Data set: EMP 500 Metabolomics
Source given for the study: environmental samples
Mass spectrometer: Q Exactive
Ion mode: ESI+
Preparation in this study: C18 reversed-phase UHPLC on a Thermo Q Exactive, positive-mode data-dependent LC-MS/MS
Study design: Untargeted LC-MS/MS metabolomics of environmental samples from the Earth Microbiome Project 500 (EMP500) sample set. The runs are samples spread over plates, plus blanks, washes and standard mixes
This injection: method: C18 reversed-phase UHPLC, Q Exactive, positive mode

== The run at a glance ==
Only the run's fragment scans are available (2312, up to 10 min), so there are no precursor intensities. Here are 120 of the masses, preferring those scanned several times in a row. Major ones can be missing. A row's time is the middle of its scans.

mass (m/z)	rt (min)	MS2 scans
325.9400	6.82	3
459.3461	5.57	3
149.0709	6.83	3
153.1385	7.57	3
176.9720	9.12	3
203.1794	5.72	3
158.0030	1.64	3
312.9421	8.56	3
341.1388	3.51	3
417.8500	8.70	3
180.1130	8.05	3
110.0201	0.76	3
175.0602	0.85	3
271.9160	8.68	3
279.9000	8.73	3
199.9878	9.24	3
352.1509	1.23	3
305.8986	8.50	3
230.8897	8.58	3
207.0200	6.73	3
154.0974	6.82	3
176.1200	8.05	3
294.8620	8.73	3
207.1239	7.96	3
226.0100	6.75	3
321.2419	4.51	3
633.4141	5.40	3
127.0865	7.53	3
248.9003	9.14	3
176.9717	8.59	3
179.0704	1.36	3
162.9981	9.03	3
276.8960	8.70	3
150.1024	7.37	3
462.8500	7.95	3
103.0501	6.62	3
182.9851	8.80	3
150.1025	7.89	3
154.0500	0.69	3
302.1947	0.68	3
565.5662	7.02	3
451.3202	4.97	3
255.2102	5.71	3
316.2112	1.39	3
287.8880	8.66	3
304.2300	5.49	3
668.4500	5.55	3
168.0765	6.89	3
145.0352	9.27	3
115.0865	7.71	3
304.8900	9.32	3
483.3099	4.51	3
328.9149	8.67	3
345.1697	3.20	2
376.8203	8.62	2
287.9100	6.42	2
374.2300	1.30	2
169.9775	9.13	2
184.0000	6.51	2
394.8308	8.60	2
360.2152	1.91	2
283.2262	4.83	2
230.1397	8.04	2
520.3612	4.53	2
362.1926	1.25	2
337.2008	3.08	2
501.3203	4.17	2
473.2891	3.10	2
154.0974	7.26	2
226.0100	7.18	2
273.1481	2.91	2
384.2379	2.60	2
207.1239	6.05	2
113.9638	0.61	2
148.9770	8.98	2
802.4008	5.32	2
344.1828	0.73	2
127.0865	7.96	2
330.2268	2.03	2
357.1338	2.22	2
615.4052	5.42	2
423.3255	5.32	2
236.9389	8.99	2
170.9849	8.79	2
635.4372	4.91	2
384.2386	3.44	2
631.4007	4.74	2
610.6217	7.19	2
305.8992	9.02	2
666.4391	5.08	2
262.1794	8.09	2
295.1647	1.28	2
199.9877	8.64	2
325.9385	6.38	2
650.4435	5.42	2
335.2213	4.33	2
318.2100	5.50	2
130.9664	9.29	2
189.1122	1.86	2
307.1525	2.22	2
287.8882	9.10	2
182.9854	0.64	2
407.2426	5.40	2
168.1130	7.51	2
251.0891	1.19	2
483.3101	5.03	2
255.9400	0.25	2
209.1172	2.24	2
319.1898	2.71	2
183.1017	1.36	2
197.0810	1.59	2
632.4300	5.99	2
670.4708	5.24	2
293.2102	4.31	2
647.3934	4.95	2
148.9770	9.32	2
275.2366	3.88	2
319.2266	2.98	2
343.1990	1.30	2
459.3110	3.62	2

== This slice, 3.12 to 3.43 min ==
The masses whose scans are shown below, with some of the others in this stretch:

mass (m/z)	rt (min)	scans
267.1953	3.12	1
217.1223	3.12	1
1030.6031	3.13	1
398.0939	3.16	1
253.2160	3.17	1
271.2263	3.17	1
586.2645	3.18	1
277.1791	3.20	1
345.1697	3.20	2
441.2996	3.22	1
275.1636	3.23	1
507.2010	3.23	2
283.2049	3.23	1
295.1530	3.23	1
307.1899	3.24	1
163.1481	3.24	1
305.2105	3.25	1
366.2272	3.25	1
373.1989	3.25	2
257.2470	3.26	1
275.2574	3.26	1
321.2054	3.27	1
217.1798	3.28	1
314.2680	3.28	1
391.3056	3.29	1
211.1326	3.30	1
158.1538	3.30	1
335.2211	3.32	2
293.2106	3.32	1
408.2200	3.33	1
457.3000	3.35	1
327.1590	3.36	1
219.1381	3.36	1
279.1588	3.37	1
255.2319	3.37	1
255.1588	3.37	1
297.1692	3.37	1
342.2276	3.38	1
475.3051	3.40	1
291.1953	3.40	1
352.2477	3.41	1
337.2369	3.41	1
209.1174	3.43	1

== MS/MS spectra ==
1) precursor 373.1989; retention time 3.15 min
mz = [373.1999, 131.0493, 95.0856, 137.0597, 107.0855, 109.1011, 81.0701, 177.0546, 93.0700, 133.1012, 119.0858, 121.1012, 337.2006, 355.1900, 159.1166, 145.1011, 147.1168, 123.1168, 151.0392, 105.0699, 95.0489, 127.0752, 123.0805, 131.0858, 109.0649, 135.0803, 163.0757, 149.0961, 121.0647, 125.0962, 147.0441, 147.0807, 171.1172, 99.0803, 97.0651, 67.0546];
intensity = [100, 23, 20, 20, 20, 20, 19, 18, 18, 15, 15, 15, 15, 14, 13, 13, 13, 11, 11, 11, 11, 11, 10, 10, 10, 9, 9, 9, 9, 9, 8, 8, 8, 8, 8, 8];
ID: Likely formula C20H30O5 ([M+Na]+, ion C20H30NaO5+). This ion alone may not settle the call. Estimated probability 0.71.
Assigned peaks:
m/z 373.1999 C20H30NaO5+ precursor
m/z 355.1900 C20H28NaO4+ (loss of H2O)
m/z 337.2006 C19H29O5+ (loss of CHNa)
m/z 177.0546 C10H9O3+ (loss of C10H21NaO2)
m/z 171.1172 C13H15+
m/z 163.0757 C10H11O2+
m/z 151.0392 C8H7O3+
m/z 149.0961 C10H13O+
m/z 147.0807 C10H11O+
m/z 147.0441 C9H7O2+
m/z 137.0597 C8H9O2+
m/z 135.0803 C9H11O+
m/z 131.0493 C9H7O+
m/z 127.0752 C7H11O2+
m/z 125.0962 C8H13O+
m/z 123.1168 C9H15+
m/z 123.0805 C8H11O+
m/z 121.0647 C8H9O+
m/z 119.0858 C9H11+
m/z 109.1011 C8H13+
m/z 109.0649 C7H9O+
m/z 107.0855 C8H11+
m/z 105.0699 C8H9+
m/z 99.0803 C6H11O+
m/z 97.0651 C6H9O+
m/z 95.0856 C7H11+
m/z 95.0489 C6H7O+
m/z 93.0700 C7H9+
m/z 81.0701 C6H9+
m/z 67.0546 C5H7+

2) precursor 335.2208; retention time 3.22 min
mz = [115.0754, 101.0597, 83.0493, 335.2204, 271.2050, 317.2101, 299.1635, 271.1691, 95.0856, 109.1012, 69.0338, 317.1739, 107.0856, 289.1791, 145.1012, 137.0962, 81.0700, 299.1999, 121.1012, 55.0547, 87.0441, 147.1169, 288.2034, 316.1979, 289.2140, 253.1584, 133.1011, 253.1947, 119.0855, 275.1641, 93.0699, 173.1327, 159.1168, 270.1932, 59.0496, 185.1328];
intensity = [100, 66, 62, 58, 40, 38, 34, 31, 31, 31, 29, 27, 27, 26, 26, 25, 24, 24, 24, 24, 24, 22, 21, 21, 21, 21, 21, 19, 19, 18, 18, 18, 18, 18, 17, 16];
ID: Composition C20H31O4+; not identified further. Estimated probability 1.00.
Assigned peaks:
m/z 335.2204 C20H31O4+ precursor
m/z 317.2101 C20H29O3+ (loss of H2O)
m/z 299.1999 C20H27O2+ (loss of 2 H2O)
m/z 289.1791 C18H25O3+ (loss of C2H6O)
m/z 275.1641 C17H23O3+ (loss of C3H8O)
m/z 271.2050 C19H27O+ (loss of CH2O2 + H2O)
m/z 271.1691 C18H23O2+
m/z 253.1947 C19H25+
m/z 253.1584 C18H21O+
m/z 185.1328 C14H17+ (loss of C6H14O4)
m/z 173.1327 C13H17+ (loss of C7H14O4)
m/z 137.0962 C9H13O+ (loss of C11H18O3)
m/z 119.0855 C9H11+
m/z 115.0754 C6H11O2+
m/z 109.1012 C8H13+
m/z 107.0856 C8H11+
m/z 101.0597 C5H9O2+
m/z 95.0856 C7H11+
m/z 93.0699 C7H9+
m/z 87.0441 C4H7O2+
m/z 83.0493 C5H7O+
m/z 81.0700 C6H9+
m/z 69.0338 C4H5O+
m/z 59.0496 C3H7O+
m/z 55.0547 C4H7+

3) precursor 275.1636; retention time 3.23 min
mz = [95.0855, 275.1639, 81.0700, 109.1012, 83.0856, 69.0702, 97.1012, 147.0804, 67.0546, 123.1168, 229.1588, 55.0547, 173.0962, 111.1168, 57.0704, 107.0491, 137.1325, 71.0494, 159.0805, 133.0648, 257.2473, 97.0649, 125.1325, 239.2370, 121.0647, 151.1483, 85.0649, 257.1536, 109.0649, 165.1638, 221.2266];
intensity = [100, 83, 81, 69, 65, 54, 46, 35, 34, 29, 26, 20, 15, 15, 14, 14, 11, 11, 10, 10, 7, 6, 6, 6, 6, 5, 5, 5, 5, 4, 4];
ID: Composition C17H23O3+; not identified further. Estimated probability 1.00.
Assigned peaks:
m/z 275.1639 C17H23O3+ precursor
m/z 257.1536 C17H21O2+ (loss of H2O)
m/z 229.1588 C16H21O+ (loss of CH2O2)
m/z 173.0962 C12H13O+ (loss of C5H10O2)
m/z 159.0805 C11H11O+ (loss of C6H12O2)
m/z 151.1483 C11H19+ (loss of C6H4O3)
m/z 147.0804 C10H11O+ (loss of C7H12O2)
m/z 137.1325 C10H17+ (loss of C7H6O3)
m/z 133.0648 C9H9O+ (loss of C8H14O2)
m/z 125.1325 C9H17+ (loss of C8H6O3)
m/z 123.1168 C9H15+ (loss of C8H8O3)
m/z 121.0647 C8H9O+ (loss of C9H14O2)
m/z 111.1168 C8H15+ (loss of C9H8O3)
m/z 109.1012 C8H13+ (loss of C9H10O3)
m/z 109.0649 C7H9O+ (loss of C10H14O2)
m/z 107.0491 C7H7O+ (loss of C10H16O2)
m/z 97.1012 C7H13+ (loss of C10H10O3)
m/z 97.0649 C6H9O+ (loss of C11H14O2)
m/z 95.0855 C7H11+ (loss of C10H12O3)
m/z 85.0649 C5H9O+ (loss of C12H14O2)
m/z 83.0856 C6H11+ (loss of C11H12O3)
m/z 81.0700 C6H9+ (loss of C11H14O3)
m/z 71.0494 C4H7O+
m/z 69.0702 C5H9+
m/z 67.0546 C5H7+
m/z 57.0704 C4H9+
m/z 55.0547 C4H7+

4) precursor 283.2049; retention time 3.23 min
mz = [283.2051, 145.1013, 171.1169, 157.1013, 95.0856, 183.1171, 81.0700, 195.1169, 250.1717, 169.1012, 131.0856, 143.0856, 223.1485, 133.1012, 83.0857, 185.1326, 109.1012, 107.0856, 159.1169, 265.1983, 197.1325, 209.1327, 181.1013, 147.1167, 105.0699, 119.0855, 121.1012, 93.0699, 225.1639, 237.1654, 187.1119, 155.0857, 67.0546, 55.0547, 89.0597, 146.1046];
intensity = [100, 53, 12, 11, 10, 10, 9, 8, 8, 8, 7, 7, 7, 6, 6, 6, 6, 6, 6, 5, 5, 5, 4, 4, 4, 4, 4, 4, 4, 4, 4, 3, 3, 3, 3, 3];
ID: Composition C20H27O+; not identified further. Estimated probability 1.00.
Assigned peaks:
m/z 283.2051 C20H27O+ precursor
m/z 250.1717 C19H22+•
m/z 225.1639 C17H21+ (loss of C3H6O)
m/z 223.1485 C17H19+ (loss of C3H8O)
m/z 209.1327 C16H17+ (loss of C4H10O)
m/z 197.1325 C15H17+ (loss of C5H10O)
m/z 195.1169 C15H15+ (loss of C5H12O)
m/z 187.1119 C13H15O+ (loss of C7H12)
m/z 185.1326 C14H17+ (loss of C6H10O)
m/z 183.1171 C14H15+ (loss of C6H12O)
m/z 181.1013 C14H13+ (loss of C6H14O)
m/z 171.1169 C13H15+ (loss of C7H12O)
m/z 169.1012 C13H13+ (loss of C7H14O)
m/z 157.1013 C12H13+ (loss of C8H14O)
m/z 155.0857 C12H11+ (loss of C8H16O)
m/z 143.0856 C11H11+ (loss of C9H16O)
m/z 119.0855 C9H11+ (loss of C11H16O)
m/z 109.1012 C8H13+ (loss of C12H14O)
m/z 107.0856 C8H11+ (loss of C12H16O)
m/z 105.0699 C8H9+ (loss of C12H18O)
m/z 95.0856 C7H11+ (loss of C13H16O)
m/z 93.0699 C7H9+ (loss of C13H18O)
m/z 83.0857 C6H11+
m/z 81.0700 C6H9+
m/z 67.0546 C5H7+
m/z 55.0547 C4H7+

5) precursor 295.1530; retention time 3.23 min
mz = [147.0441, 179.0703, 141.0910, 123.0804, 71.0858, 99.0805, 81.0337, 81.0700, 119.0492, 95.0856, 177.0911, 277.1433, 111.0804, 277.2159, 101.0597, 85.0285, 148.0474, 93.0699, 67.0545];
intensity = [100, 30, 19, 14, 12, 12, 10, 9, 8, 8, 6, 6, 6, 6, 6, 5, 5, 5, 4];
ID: Composition C16H23O5+; not identified further. Estimated probability 0.98.
Assigned peaks:
m/z 277.1433 C16H21O4+ (loss of H2O)
m/z 179.0703 C10H11O3+ (loss of C6H12O2)
m/z 177.0911 C11H13O2+ (loss of C5H10O3)
m/z 147.0441 C9H7O2+ (loss of C7H16O3)
m/z 141.0910 C8H13O2+ (loss of C8H10O3)
m/z 123.0804 C8H11O+ (loss of C8H12O4)
m/z 119.0492 C8H7O+ (loss of C8H16O4)
m/z 111.0804 C7H11O+ (loss of C9H12O4)
m/z 101.0597 C5H9O2+ (loss of C11H14O3)
m/z 99.0805 C6H11O+ (loss of C10H12O4)
m/z 95.0856 C7H11+
m/z 93.0699 C7H9+
m/z 85.0285 C4H5O2+
m/z 81.0700 C6H9+
m/z 81.0337 C5H5O+
m/z 71.0858 C5H11+
m/z 67.0545 C5H7+

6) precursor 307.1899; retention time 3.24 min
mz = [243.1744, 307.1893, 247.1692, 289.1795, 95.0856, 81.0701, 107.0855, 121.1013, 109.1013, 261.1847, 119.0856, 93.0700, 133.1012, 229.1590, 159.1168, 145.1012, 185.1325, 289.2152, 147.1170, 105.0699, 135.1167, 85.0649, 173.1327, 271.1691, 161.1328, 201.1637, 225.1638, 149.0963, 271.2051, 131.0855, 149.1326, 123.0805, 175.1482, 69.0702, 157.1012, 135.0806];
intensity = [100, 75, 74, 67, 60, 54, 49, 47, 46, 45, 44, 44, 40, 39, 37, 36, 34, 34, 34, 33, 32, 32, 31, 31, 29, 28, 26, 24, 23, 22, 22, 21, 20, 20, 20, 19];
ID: Composition C18H27O4+; not identified further. Estimated probability 0.99.
Assigned peaks:
m/z 307.1893 C18H27O4+ precursor
m/z 289.1795 C18H25O3+ (loss of H2O)
m/z 271.1691 C18H23O2+ (loss of 2 H2O)
m/z 261.1847 C17H25O2+ (loss of CH2O2)
m/z 247.1692 C16H23O2+ (loss of C2H4O2)
m/z 243.1744 C17H23O+ (loss of CH2O2 + H2O)
m/z 229.1590 C16H21O+ (loss of C2H6O3)
m/z 225.1638 C17H21+
m/z 201.1637 C15H21+ (loss of C3H6O4)
m/z 185.1325 C14H17+ (loss of C4H10O4)
m/z 175.1482 C13H19+ (loss of C5H8O4)
m/z 173.1327 C13H17+ (loss of C5H10O4)
m/z 161.1328 C12H17+ (loss of C6H10O4)
m/z 157.1012 C12H13+ (loss of C6H14O4)
m/z 149.1326 C11H17+ (loss of C7H10O4)
m/z 149.0963 C10H13O+ (loss of C8H14O3)
m/z 135.1167 C10H15+ (loss of C8H12O4)
m/z 135.0806 C9H11O+ (loss of C9H16O3)
m/z 123.0805 C8H11O+ (loss of C10H16O3)
m/z 119.0856 C9H11+ (loss of C9H16O4)
m/z 109.1013 C8H13+ (loss of C10H14O4)
m/z 107.0855 C8H11+
m/z 105.0699 C8H9+
m/z 95.0856 C7H11+
m/z 93.0700 C7H9+
m/z 85.0649 C5H9O+
m/z 81.0701 C6H9+
m/z 69.0702 C5H9+

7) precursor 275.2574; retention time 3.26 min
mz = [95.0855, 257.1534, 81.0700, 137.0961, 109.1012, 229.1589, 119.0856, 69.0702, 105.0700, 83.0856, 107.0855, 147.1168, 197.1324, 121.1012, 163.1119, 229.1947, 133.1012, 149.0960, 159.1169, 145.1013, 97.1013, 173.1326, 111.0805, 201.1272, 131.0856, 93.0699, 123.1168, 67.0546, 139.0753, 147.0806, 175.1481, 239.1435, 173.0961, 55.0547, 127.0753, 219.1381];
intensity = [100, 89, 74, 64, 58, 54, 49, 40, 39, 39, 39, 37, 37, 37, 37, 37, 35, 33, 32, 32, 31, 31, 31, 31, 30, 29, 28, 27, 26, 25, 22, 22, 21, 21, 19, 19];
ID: Best ion formula, uncertain: C16H35O3+. This ion alone may not settle the call.

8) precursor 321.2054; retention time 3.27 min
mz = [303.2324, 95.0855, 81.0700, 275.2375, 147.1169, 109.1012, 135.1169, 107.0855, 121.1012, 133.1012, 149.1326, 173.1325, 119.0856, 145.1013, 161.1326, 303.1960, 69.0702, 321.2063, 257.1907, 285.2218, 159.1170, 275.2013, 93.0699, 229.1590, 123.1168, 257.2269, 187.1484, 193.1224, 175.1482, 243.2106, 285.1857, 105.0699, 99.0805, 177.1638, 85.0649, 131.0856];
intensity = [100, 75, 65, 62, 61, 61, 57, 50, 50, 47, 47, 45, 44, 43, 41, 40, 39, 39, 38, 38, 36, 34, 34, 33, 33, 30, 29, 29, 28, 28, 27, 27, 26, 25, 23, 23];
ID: Composition C19H29O4+; not identified further. Estimated probability 1.00.
Assigned peaks:
m/z 321.2063 C19H29O4+ precursor
m/z 303.1960 C19H27O3+ (loss of H2O)
m/z 285.1857 C19H25O2+ (loss of 2 H2O)
m/z 275.2013 C18H27O2+ (loss of CH2O2)
m/z 257.1907 C18H25O+ (loss of CH2O2 + H2O)
m/z 243.2106 C18H27+ (loss of CH2O4)
m/z 229.1590 C16H21O+ (loss of C3H8O3)
m/z 193.1224 C12H17O2+ (loss of C7H12O2)
m/z 187.1484 C14H19+ (loss of C5H10O4)
m/z 177.1638 C13H21+ (loss of C6H8O4)
m/z 175.1482 C13H19+ (loss of C6H10O4)
m/z 173.1325 C13H17+ (loss of C6H12O4)
m/z 161.1326 C12H17+ (loss of C7H12O4)
m/z 149.1326 C11H17+ (loss of C8H12O4)
m/z 135.1169 C10H15+ (loss of C9H14O4)
m/z 123.1168 C9H15+ (loss of C10H14O4)
m/z 119.0856 C9H11+
m/z 109.1012 C8H13+
m/z 107.0855 C8H11+
m/z 105.0699 C8H9+
m/z 99.0805 C6H11O+
m/z 95.0855 C7H11+
m/z 93.0699 C7H9+
m/z 85.0649 C5H9O+
m/z 81.0700 C6H9+
m/z 69.0702 C5H9+

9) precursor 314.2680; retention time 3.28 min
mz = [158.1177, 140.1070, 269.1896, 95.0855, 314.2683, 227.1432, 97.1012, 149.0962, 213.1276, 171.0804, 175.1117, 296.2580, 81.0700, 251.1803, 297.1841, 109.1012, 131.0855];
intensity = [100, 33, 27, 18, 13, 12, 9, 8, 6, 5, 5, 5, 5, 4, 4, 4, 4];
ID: Likely formula C18H35NO3 ([M+H]+, ion C18H36NO3+). Estimated probability 0.76.
Assigned peaks:
m/z 314.2683 C18H36NO3+ precursor
m/z 296.2580 C18H34NO2+ (loss of H2O)
m/z 158.1177 C8H16NO2+ (loss of C10H20O)
m/z 149.0962 C10H13O+
m/z 140.1070 C8H14NO+ (loss of C10H22O2)
m/z 109.1012 C8H13+
m/z 97.1012 C7H13+
m/z 95.0855 C7H11+
m/z 81.0700 C6H9+

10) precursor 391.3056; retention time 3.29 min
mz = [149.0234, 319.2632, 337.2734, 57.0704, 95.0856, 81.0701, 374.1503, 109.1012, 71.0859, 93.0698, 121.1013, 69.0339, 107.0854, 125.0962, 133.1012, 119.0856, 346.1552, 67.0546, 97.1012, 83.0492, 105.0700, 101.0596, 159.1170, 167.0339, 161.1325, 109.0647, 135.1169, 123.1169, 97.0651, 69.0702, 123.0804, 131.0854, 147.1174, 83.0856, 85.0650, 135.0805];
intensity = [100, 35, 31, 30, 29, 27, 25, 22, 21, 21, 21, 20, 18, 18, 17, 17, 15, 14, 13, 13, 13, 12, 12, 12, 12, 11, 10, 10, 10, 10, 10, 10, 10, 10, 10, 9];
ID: Likely formula C21H42O6 ([M+H]+, ion C21H43O6+). Estimated probability 0.78.
Assigned peaks:
m/z 337.2734 C21H37O3+ (loss of 3 H2O)
m/z 319.2632 C21H35O2+
m/z 161.1325 C12H17+
m/z 135.1169 C10H15+
m/z 135.0805 C9H11O+
m/z 125.0962 C8H13O+
m/z 123.1169 C9H15+
m/z 123.0804 C8H11O+
m/z 119.0856 C9H11+
m/z 109.1012 C8H13+
m/z 109.0647 C7H9O+
m/z 107.0854 C8H11+
m/z 105.0700 C8H9+
m/z 101.0596 C5H9O2+
m/z 97.1012 C7H13+
m/z 97.0651 C6H9O+
m/z 95.0856 C7H11+
m/z 93.0698 C7H9+
m/z 85.0650 C5H9O+
m/z 83.0856 C6H11+
m/z 83.0492 C5H7O+
m/z 81.0701 C6H9+
m/z 71.0859 C5H11+
m/z 69.0702 C5H9+
m/z 69.0339 C4H5O+
m/z 67.0546 C5H7+
m/z 57.0704 C4H9+

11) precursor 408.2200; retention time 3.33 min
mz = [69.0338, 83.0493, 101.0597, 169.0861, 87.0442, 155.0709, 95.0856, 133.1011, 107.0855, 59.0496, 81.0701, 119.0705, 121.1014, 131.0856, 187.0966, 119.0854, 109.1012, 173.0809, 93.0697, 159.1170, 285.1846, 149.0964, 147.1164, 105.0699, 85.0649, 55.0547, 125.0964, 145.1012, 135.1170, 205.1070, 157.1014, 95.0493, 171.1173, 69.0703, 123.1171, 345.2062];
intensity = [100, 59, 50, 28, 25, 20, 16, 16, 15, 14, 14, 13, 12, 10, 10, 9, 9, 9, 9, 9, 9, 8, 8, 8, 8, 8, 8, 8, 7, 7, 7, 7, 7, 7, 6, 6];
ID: Likely formula C18H30O9 ([M+NH4]+, ion C18H34NO9+). A better scan would help confirm this. Estimated probability 0.81.
Assigned peaks:
m/z 205.1070 C9H17O5+
m/z 187.0966 C9H15O4+
m/z 173.0809 C8H13O4+
m/z 171.1173 C13H15+
m/z 169.0861 C9H13O3+
m/z 157.1014 C12H13+
m/z 155.0709 C8H11O3+
m/z 149.0964 C10H13O+
m/z 135.1170 C10H15+
m/z 125.0964 C8H13O+
m/z 123.1171 C9H15+
m/z 119.0854 C9H11+
m/z 119.0705 C5H11O3+
m/z 109.1012 C8H13+
m/z 107.0855 C8H11+
m/z 105.0699 C8H9+
m/z 101.0597 C5H9O2+
m/z 95.0856 C7H11+
m/z 95.0493 C6H7O+
m/z 93.0697 C7H9+
m/z 87.0442 C4H7O2+
m/z 85.0649 C5H9O+
m/z 83.0493 C5H7O+
m/z 81.0701 C6H9+
m/z 69.0703 C5H9+
m/z 69.0338 C4H5O+
m/z 59.0496 C3H7O+
m/z 55.0547 C4H7+

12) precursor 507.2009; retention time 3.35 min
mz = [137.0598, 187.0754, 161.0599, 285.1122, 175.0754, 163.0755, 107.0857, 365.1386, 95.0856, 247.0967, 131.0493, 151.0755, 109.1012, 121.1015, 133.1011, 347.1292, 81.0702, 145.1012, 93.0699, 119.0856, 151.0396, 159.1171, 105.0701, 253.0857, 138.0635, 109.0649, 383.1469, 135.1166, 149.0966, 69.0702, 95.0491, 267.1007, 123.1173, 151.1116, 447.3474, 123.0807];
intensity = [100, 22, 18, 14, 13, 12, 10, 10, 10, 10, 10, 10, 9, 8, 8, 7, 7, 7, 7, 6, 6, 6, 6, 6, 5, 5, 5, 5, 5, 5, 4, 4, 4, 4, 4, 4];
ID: Best ion formula, uncertain: C29H31O8+. Estimated probability 0.61.
Assigned peaks:
m/z 365.1386 C22H21O5+ (loss of C7H10O3)
m/z 347.1292 C22H19O4+ (loss of C7H12O4)
m/z 285.1122 C17H17O4+
m/z 267.1007 C17H15O3+
m/z 253.0857 C16H13O3+
m/z 247.0967 C14H15O4+
m/z 187.0754 C12H11O2+
m/z 175.0754 C11H11O2+
m/z 163.0755 C10H11O2+
m/z 161.0599 C10H9O2+
m/z 151.1116 C10H15O+
m/z 151.0755 C9H11O2+
m/z 151.0396 C8H7O3+
m/z 149.0966 C10H13O+
m/z 137.0598 C8H9O2+
m/z 135.1166 C10H15+
m/z 131.0493 C9H7O+
m/z 123.1173 C9H15+
m/z 123.0807 C8H11O+
m/z 119.0856 C9H11+
m/z 109.1012 C8H13+
m/z 109.0649 C7H9O+
m/z 107.0857 C8H11+
m/z 105.0701 C8H9+
m/z 95.0856 C7H11+
m/z 95.0491 C6H7O+
m/z 93.0699 C7H9+
m/z 81.0702 C6H9+
m/z 69.0702 C5H9+

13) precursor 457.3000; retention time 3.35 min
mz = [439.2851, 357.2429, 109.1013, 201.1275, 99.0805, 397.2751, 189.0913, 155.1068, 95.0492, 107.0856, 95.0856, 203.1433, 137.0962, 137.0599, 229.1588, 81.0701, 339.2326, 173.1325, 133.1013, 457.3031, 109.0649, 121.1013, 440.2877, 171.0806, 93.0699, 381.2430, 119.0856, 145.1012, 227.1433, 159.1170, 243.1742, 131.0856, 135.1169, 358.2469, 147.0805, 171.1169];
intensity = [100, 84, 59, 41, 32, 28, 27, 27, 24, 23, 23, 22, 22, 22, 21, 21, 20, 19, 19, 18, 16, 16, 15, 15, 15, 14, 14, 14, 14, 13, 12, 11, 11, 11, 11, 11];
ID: By mass alone: 173.1325 C13H17+, 171.1169 C13H15+, 155.1068 C9H15O2+, 137.0962 C9H13O+, 135.1169 C10H15+, 119.0856 C9H11+, 109.1013 C8H13+, 109.0649 C7H9O+, 107.0856 C8H11+, 99.0805 C6H11O+, 95.0856 C7H11+, 95.0492 C6H7O+, 93.0699 C7H9+, 81.0701 C6H9+. No confident formula. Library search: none.

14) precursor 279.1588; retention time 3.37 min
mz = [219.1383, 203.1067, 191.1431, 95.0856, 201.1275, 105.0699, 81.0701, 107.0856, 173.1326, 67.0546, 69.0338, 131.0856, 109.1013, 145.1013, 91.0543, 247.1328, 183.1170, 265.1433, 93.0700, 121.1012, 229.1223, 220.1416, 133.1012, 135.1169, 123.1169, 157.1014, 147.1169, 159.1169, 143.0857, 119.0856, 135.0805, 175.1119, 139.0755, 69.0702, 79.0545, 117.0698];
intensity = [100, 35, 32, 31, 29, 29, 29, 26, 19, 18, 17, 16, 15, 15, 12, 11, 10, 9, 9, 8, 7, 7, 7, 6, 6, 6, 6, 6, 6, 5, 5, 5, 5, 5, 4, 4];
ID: Likely formula C16H22O4 ([M+H]+, ion C16H23O4+). Estimated probability 0.89.
Ranked candidates for C16H22O4 [M+H]+:
COC(=O)C1(C)CCCC2(C)C3=CC(=O)OC3CCC12: 7%
COC(=O)C1(C)CCCC2(C)C3=C(CCC12)C(=O)OC3: 6%
none of these: 87%
Assigned peaks:
m/z 265.1433 C15H21O4+ (loss of CH2)
m/z 247.1328 C15H19O3+ (loss of CH4O)
m/z 229.1223 C15H17O2+
m/z 219.1383 C14H19O2+ (loss of C2H4O2)
m/z 203.1067 C13H15O2+ (loss of C3H8O2)
m/z 201.1275 C14H17O+ (loss of C2H6O3)
m/z 191.1431 C13H19O+ (loss of C3H4O3)
m/z 183.1170 C14H15+
m/z 175.1119 C12H15O+ (loss of C4H8O3)
m/z 173.1326 C13H17+ (loss of C3H6O4)
m/z 157.1014 C12H13+ (loss of C4H10O4)
m/z 143.0857 C11H11+ (loss of C5H12O4)
m/z 139.0755 C8H11O2+ (loss of C8H12O2)
m/z 135.1169 C10H15+ (loss of C6H8O4)
m/z 135.0805 C9H11O+ (loss of C7H12O3)
m/z 123.1169 C9H15+ (loss of C7H8O4)
m/z 119.0856 C9H11+ (loss of C7H12O4)
m/z 117.0698 C9H9+ (loss of C7H14O4)
m/z 109.1013 C8H13+ (loss of C8H10O4)
m/z 107.0856 C8H11+ (loss of C8H12O4)
m/z 105.0699 C8H9+ (loss of C8H14O4)
m/z 95.0856 C7H11+ (loss of C9H12O4)
m/z 93.0700 C7H9+ (loss of C9H14O4)
m/z 91.0543 C7H7+ (loss of C9H16O4)
m/z 81.0701 C6H9+ (loss of C10H14O4)
m/z 79.0545 C6H7+
m/z 69.0702 C5H9+
m/z 69.0338 C4H5O+
m/z 67.0546 C5H7+

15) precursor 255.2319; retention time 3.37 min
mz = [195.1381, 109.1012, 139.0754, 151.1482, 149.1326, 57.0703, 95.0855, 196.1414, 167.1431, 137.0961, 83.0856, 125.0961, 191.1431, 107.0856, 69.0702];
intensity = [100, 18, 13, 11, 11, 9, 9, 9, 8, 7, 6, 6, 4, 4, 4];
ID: Composition C16H31O2+; not identified further. A better scan would help confirm this. Some main peaks are unassigned, so the spectrum may be mixed.

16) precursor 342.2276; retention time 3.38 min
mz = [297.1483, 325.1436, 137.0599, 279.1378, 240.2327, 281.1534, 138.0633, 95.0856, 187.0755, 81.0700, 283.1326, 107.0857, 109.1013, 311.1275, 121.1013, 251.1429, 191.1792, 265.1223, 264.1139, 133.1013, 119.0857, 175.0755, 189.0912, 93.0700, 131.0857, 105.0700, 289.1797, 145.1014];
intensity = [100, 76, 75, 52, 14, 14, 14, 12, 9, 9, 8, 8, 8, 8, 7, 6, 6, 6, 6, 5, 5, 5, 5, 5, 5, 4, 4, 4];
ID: Composition C18H32NO5+; not identified further. A better scan would help confirm this. Some main peaks are unassigned, so the spectrum may be mixed.

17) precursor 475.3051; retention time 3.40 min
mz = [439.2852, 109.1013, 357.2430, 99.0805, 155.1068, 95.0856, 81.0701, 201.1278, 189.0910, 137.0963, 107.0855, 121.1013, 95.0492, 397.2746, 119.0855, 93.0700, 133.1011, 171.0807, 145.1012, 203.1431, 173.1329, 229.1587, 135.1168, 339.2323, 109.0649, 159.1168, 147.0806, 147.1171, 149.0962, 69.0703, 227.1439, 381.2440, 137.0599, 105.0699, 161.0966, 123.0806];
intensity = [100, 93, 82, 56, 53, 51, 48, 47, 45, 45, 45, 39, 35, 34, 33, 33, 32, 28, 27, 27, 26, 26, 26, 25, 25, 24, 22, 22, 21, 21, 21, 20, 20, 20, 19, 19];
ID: Likely formula C28H42O6 ([M+H]+, ion C28H43O6+). Estimated probability 0.77.
Ranked candidates for C28H42O6 [M+H]+:
Ambruticin, CCC1OC(C(C)=CC(C)C=CC2C(C)C2C=CC2OC(CC(=O)O)CC(O)C2O)CC=C1C: 25%
none of these: 75%
Assigned peaks:
m/z 439.2852 C28H39O4+ (loss of 2 H2O)
m/z 397.2746 C26H37O3+ (loss of C2H6O3)
m/z 381.2440 C25H33O3+
m/z 357.2430 C23H33O3+ (loss of C5H10O3)
m/z 339.2323 C23H31O2+ (loss of C5H12O4)
m/z 229.1587 C16H21O+
m/z 227.1439 C16H19O+
m/z 203.1431 C14H19O+
m/z 201.1278 C14H17O+
m/z 189.0910 C12H13O2+
m/z 173.1329 C13H17+
m/z 171.0807 C12H11O+
m/z 161.0966 C11H13O+
m/z 155.1068 C9H15O2+
m/z 149.0962 C10H13O+
m/z 147.0806 C10H11O+
m/z 137.0963 C9H13O+
m/z 137.0599 C8H9O2+
m/z 135.1168 C10H15+
m/z 123.0806 C8H11O+
m/z 119.0855 C9H11+
m/z 109.1013 C8H13+
m/z 109.0649 C7H9O+
m/z 107.0855 C8H11+
m/z 105.0699 C8H9+
m/z 99.0805 C6H11O+
m/z 95.0856 C7H11+
m/z 95.0492 C6H7O+
m/z 93.0700 C7H9+
m/z 81.0701 C6H9+
m/z 69.0703 C5H9+

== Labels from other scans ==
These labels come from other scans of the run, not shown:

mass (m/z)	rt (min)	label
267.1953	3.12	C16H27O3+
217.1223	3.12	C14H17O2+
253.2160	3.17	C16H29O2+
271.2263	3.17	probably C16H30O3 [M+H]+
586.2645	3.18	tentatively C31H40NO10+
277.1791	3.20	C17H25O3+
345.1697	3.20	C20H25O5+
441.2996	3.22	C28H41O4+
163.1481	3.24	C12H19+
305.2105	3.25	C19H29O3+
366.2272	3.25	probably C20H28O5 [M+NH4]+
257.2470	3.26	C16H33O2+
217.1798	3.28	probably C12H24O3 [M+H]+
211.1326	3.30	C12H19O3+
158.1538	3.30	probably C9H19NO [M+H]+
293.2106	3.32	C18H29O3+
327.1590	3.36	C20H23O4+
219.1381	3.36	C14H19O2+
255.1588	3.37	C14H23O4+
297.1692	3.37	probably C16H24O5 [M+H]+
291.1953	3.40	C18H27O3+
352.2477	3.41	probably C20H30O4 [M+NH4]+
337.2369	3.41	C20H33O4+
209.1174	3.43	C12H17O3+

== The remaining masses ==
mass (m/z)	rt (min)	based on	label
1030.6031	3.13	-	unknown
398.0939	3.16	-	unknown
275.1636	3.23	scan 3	C17H23O3+
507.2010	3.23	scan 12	tentatively C29H31O8+
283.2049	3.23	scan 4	C20H27O+
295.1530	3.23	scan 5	C16H23O5+
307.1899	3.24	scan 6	C18H27O4+
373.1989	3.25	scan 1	probably C20H30O5 [M+Na]+
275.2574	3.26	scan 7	tentatively C16H35O3+
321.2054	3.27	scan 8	C19H29O4+
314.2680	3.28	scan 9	probably C18H35NO3 [M+H]+
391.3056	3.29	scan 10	probably C21H42O6 [M+H]+
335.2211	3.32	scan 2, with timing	probably [M+H]+ of the molecule that gives 352.2477 (C20H30O4)
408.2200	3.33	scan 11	probably C18H30O9 [M+NH4]+
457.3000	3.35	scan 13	unknown
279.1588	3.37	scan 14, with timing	probably [M+H-H2O]+ of the molecule that gives 297.1692 (C16H24O5)
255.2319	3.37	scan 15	probably C16H31O2+ (the spectrum may be mixed)
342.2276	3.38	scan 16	probably C18H32NO5+ (the spectrum may be mixed)
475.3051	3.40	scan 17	probably C28H42O6 [M+H]+

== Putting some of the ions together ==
- At 3.37 min, 2 masses probably come from one molecule, C16H24O5: 297.1692 [M+H]+ and 279.1588 [M+H-H2O]+.
- At 3.41 min, 2 masses probably come from one molecule, C20H30O4: 352.2477 [M+NH4]+ and 335.2211 [M+H]+.